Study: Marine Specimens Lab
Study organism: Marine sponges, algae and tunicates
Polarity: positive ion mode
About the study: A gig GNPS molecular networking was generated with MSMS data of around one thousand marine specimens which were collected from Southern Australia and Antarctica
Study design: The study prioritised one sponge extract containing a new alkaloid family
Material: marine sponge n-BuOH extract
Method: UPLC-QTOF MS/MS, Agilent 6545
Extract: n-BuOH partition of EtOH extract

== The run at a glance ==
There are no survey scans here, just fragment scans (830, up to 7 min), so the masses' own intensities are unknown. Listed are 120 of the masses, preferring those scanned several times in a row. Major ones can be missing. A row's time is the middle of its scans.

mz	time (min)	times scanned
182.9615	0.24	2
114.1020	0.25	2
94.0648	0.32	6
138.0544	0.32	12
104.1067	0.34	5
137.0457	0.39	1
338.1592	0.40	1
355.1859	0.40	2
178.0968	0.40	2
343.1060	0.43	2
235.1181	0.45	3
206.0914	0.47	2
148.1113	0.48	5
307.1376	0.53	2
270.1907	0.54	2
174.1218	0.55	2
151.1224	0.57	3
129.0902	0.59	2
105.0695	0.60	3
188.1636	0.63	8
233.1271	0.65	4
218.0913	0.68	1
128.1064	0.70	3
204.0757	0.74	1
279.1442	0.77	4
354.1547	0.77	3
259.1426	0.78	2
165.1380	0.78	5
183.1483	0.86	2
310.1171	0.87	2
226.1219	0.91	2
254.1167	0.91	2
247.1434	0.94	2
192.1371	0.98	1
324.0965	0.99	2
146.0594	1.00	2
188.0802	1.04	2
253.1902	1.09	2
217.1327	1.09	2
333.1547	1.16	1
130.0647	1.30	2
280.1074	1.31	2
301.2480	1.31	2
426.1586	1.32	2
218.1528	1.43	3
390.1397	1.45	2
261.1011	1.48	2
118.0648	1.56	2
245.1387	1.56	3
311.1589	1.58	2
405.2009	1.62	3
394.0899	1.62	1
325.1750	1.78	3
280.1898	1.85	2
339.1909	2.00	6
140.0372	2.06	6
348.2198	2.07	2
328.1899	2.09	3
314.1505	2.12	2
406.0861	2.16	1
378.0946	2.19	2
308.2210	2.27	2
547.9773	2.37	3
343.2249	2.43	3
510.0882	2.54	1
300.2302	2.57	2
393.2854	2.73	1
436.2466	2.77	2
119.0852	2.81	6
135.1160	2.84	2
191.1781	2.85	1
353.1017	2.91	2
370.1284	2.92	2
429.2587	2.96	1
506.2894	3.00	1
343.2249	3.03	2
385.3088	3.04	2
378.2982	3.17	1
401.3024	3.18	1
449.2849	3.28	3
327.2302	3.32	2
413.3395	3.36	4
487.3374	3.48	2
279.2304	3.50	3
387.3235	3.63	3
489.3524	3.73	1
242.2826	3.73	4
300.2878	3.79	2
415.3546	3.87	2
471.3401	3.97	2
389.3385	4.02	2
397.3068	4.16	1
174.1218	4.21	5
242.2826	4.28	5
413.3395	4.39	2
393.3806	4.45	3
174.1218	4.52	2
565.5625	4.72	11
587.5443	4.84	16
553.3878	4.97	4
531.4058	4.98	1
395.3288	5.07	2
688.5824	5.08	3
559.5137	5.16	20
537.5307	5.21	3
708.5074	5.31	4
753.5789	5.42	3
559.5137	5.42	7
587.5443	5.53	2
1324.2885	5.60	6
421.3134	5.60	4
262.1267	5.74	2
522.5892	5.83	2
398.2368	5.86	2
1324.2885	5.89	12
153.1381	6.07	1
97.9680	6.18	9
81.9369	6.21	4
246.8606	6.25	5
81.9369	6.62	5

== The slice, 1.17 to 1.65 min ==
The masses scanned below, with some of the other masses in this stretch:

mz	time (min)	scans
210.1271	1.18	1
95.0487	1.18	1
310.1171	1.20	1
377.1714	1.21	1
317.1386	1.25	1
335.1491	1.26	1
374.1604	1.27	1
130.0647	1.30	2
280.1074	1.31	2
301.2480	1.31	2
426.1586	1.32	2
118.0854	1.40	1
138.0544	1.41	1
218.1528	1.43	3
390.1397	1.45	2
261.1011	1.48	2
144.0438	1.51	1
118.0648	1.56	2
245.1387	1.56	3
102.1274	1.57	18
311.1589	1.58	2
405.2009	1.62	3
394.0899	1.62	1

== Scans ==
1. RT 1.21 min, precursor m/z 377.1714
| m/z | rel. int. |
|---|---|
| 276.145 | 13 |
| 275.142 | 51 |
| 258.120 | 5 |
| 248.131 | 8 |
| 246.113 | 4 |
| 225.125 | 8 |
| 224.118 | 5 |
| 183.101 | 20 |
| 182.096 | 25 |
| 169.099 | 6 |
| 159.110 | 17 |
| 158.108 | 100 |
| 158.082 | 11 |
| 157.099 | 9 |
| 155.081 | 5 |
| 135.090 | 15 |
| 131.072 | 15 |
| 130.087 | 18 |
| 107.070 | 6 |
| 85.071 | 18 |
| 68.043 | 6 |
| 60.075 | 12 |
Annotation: Low-mass fragments fit 130.087 C6H12NO2+, 107.070 C4H11O3+. Formula: undetermined. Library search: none.

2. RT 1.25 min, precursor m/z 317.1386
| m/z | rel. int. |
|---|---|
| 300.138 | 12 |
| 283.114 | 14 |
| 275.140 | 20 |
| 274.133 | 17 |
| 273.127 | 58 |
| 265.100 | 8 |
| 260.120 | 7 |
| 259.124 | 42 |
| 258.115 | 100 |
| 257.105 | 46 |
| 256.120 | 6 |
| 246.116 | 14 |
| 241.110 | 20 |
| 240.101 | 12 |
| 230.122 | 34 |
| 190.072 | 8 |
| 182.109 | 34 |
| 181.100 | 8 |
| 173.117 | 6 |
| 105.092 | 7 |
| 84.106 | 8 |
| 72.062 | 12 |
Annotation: Low-mass fragments fit 105.092 C5H13O2+. Formula candidates: C19H17N4O+, score 0.18. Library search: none.

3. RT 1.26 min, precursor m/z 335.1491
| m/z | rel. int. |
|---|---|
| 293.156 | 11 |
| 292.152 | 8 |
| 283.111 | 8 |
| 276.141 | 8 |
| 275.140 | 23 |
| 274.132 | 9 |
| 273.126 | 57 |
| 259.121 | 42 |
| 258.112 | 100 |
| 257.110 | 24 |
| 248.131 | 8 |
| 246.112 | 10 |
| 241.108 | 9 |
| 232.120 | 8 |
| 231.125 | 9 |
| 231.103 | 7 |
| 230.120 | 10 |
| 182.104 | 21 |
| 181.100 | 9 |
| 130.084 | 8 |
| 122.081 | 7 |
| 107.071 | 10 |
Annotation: Low-mass fragments fit 122.081 C4H12NO3+. Formula: undetermined. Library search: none.

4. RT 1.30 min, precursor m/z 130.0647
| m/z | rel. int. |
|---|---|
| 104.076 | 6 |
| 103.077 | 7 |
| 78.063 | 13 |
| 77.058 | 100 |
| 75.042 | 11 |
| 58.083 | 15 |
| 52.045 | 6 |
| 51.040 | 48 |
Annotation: The ion is C9H8N+. This scan alone may not settle the call. Some main peaks are unassigned, so the spectrum may be mixed.

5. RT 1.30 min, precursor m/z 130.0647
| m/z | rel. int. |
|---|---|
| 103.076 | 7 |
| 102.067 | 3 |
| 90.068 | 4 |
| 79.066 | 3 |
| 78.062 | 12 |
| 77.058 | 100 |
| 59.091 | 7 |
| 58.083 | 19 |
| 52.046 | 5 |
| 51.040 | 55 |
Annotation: The ion is C9H8N+. This scan alone may not settle the call. Some main peaks are unassigned, so the spectrum may be mixed.

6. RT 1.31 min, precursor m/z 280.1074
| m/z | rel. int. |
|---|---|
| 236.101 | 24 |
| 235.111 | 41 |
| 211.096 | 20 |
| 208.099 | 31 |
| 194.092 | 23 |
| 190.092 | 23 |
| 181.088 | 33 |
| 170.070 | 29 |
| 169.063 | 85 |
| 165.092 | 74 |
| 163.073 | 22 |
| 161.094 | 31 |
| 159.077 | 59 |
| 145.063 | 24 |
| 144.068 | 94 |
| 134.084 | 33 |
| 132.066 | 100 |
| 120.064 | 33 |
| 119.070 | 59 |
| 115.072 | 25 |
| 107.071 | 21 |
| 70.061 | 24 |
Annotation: Low-mass fragments fit 119.070 C5H11O3+. Formula: undetermined. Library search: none.

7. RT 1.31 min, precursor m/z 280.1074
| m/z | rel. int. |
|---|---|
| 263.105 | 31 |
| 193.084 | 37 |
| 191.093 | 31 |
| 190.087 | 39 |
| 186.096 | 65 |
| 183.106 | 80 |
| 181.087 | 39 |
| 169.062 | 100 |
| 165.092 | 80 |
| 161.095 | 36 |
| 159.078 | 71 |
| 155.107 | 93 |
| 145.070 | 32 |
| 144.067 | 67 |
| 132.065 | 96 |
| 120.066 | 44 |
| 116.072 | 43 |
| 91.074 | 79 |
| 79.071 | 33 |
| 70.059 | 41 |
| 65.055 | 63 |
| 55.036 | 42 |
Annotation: Low-mass fragments fit 132.065 C5H10NO3+, 116.072 C5H10NO2+. Formula: undetermined. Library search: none.

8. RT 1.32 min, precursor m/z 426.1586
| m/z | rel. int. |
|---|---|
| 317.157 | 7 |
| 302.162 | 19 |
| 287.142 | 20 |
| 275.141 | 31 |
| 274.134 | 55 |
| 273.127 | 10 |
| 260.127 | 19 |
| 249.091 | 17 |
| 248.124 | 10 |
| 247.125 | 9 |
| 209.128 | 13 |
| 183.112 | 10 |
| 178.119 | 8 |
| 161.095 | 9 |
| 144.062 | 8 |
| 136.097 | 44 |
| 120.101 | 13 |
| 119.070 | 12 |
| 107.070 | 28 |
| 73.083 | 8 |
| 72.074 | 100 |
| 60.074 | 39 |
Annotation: Low-mass fragments fit 120.101 C5H14NO2+, 119.070 C5H11O3+, 107.070 C4H11O3+. Formula: undetermined. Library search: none.

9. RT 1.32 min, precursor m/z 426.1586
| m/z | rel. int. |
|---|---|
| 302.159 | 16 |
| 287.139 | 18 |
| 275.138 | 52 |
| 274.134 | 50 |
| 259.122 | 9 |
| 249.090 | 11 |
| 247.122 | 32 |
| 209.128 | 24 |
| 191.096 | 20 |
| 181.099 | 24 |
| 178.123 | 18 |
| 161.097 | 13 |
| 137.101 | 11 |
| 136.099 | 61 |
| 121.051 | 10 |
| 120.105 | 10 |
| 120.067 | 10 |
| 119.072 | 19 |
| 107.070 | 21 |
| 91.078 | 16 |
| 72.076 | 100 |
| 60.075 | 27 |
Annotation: Low-mass fragments fit 107.070 C4H11O3+. Formula: undetermined. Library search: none.

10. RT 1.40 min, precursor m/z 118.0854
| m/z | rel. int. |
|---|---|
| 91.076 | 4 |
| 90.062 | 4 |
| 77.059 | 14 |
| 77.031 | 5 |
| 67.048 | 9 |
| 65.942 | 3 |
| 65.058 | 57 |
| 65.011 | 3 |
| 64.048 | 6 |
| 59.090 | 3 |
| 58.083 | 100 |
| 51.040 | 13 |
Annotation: The ion is C5H12NO2+. Some main peaks are unassigned, so the spectrum may be mixed.

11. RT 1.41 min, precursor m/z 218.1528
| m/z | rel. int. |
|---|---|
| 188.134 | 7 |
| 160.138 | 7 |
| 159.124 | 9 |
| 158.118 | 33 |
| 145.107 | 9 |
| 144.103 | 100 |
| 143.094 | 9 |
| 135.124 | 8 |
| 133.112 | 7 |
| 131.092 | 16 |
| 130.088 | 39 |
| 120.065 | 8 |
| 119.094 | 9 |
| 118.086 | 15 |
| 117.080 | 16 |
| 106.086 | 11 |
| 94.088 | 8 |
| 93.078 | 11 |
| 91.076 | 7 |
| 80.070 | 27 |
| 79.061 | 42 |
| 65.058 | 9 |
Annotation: Ion formula probably C14H20NO+. Another ion of the same compound would help confirm this. Some main peaks are unassigned, so the spectrum may be mixed.

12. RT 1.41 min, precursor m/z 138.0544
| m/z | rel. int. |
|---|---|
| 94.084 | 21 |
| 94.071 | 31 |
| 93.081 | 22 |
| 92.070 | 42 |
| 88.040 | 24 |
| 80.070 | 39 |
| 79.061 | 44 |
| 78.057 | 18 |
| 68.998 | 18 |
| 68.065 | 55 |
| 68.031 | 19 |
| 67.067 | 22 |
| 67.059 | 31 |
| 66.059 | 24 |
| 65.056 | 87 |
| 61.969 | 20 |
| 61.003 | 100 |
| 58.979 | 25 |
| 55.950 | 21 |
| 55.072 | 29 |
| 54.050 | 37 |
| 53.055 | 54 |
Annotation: Ion formula probably C7H8NO2+. Some main peaks are unassigned, so the spectrum may be mixed.

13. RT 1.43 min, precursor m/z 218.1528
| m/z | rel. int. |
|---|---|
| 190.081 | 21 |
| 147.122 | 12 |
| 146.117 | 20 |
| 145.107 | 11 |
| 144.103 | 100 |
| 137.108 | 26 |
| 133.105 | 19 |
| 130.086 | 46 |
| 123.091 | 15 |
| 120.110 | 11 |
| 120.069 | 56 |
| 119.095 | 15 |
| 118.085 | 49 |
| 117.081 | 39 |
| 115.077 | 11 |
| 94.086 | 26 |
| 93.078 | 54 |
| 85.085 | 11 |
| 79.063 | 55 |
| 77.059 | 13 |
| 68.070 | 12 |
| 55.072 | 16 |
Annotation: Ion formula probably C14H20NO+. Another ion of the same compound would help confirm this. Some main peaks are unassigned, so the spectrum may be mixed.

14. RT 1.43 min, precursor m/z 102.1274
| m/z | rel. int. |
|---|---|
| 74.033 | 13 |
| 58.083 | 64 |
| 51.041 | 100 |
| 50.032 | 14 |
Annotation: Ion formula probably C6H16N+. Some main peaks are unassigned, so the spectrum may be mixed.

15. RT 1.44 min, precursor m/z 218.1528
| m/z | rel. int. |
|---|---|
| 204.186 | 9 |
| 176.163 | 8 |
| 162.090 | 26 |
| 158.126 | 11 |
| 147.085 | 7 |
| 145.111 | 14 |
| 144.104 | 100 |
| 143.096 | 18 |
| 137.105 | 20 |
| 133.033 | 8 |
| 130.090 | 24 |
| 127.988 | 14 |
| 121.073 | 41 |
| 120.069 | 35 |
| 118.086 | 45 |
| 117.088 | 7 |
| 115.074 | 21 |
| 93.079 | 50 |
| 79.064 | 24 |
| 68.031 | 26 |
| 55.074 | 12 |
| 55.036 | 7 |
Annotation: Ion formula probably C14H20NO+. Another ion of the same compound would help confirm this. Some main peaks are unassigned, so the spectrum may be mixed.

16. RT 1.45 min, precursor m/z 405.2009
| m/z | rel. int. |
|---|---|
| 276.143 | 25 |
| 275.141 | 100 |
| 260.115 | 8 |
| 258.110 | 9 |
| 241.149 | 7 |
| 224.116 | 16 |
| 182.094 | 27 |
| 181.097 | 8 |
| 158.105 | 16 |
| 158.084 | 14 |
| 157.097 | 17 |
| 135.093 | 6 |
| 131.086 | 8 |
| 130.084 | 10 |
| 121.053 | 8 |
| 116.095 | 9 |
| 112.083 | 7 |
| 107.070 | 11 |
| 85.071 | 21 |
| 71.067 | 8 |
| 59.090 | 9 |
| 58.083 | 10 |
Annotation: Low-mass fragments fit 131.086 C10H11+, 107.070 C4H11O3+. Formula candidates: C21H29N2O6+, score 0.15. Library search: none.

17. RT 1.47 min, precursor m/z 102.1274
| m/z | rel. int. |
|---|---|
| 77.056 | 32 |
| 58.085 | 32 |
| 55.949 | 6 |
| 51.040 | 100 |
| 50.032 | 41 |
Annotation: Ion formula probably C6H16N+. Some main peaks are unassigned, so the spectrum may be mixed.

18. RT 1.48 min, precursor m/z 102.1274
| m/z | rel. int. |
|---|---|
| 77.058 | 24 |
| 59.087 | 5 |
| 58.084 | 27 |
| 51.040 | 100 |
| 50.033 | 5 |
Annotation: Ion formula probably C6H16N+. Some main peaks are unassigned, so the spectrum may be mixed.

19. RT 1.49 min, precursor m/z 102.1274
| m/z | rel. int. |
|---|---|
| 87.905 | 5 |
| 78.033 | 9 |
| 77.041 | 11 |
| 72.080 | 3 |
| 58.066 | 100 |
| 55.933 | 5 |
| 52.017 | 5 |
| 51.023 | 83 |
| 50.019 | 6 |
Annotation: Ion C6H16N+, likely [M+H]+ of C6H15N; structure open. Estimated probability 0.87. Likely class: Organonitrogen compounds.
Structure candidates, most likely first: Triethylamine, CCN(CC)CC as [M+H]+, p=41%; trimethyl(propyl)azanium, CCC[N+](C)(C)C as [M]+, p=6%; N,N-dimethylbutylamine, CCCCN(C)C as [M+H]+, p=5%; hexylamine, CCCCCCN as [M+H]+, p=3%; none of these, p=45%
Fragment ions: 58.066 C3H8N+ (loss of C3H8)

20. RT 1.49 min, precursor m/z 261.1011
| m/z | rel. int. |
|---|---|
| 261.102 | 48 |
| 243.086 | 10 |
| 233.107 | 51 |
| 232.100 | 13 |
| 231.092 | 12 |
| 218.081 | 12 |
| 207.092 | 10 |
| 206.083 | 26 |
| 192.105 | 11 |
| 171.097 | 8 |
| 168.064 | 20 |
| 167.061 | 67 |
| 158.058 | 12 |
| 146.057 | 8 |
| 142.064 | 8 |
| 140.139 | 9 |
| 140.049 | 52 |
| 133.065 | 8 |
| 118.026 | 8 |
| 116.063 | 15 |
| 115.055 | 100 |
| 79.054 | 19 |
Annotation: Ion formula probably C17H13N2O+. Estimated probability 0.60.
Structure candidates, most likely first: 4-(9H-pyrido[3,4-b]indol-1-yl)phenol, Oc1ccc(-c2nccc3c2[nH]c2ccccc23)cc1 as [M+H]+, p=5%; 3-(9H-pyrido[3,4-b]indol-1-yl)phenol, Oc1cccc(-c2nccc3c2[nH]c2ccccc23)c1 as [M+H]+, p=5%; 2-(9H-pyrido[3,4-b]indol-2-ium-2-yl)phenol, Oc1ccccc1-[n+]1ccc2c(c1)[nH]c1ccccc12 as [M]+, p=4%; none of these, p=86%
Fragment ions: 79.054 C6H7+; 115.055 C9H7+; 133.065 C9H9O+; 140.049 C10H6N+; 142.064 C10H8N+; 158.058 C10H8NO+; 167.061 C11H7N2+ (loss of C6H6O); 207.092 C14H11N2+ (loss of C3H2O); 231.092 C16H11N2+ (loss of CH2O); 233.107 C16H13N2+ (loss of CO); 261.102 C17H13N2O+ (precursor)

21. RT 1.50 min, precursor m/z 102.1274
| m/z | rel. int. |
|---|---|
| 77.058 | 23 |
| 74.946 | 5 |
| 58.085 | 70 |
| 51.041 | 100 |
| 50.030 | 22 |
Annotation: Ion formula probably C6H16N+. Some main peaks are unassigned, so the spectrum may be mixed.

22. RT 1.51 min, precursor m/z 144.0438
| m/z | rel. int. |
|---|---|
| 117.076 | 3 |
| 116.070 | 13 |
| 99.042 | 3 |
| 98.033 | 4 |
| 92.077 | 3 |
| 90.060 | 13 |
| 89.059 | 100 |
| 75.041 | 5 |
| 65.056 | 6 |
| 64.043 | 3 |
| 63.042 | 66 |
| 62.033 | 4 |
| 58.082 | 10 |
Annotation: Formula: undetermined. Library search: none.

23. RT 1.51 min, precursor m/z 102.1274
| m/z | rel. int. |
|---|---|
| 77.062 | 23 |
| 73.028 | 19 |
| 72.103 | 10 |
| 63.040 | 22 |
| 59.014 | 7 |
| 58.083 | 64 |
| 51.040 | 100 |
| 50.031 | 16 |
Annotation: Ion formula probably C6H16N+. Some main peaks are unassigned, so the spectrum may be mixed.

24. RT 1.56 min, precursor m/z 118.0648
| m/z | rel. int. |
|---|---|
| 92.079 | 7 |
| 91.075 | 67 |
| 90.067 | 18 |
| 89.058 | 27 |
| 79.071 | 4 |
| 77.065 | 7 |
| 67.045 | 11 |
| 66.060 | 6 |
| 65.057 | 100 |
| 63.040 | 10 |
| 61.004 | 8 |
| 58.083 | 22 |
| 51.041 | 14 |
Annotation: The ion is C8H8N+. This scan alone may not settle the call. Some main peaks are unassigned, so the spectrum may be mixed.

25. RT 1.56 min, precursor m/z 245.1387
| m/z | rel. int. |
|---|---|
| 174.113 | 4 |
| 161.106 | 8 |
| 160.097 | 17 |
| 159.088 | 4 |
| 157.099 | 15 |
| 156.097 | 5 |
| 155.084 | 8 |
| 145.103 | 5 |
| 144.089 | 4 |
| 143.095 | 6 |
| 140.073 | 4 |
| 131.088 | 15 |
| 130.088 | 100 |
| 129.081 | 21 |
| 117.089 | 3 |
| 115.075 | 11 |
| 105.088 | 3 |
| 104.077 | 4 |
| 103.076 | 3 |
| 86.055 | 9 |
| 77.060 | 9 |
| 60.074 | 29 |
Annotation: Low-mass fragments fit 77.060 C3H9O2+. Formula: undetermined. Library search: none.

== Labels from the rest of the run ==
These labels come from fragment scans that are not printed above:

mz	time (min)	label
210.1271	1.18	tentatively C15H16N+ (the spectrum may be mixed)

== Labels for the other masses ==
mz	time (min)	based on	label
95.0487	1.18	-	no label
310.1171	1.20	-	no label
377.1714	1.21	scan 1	no label
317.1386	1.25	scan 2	no label
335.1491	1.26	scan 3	no label
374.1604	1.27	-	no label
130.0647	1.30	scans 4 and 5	probably C9H8N+ (the spectrum may be mixed)
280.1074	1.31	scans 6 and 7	no label
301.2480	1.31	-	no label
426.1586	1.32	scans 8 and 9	no label
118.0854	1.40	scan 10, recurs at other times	probably C5H12NO2+ (the spectrum may be mixed) (perhaps background, or a peak's tail)
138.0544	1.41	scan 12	tentatively C7H8NO2+ (the spectrum may be mixed)
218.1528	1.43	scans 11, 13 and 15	tentatively C14H20NO+ (the spectrum may be mixed)
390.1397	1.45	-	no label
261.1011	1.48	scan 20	tentatively C17H13N2O+
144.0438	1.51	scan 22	no label
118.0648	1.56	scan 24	probably C8H8N+ (the spectrum may be mixed)
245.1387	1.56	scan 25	no label
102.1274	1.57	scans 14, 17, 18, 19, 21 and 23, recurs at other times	probably C6H15N [M+H]+ (perhaps background, or a peak's tail)
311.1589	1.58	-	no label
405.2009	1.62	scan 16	no label
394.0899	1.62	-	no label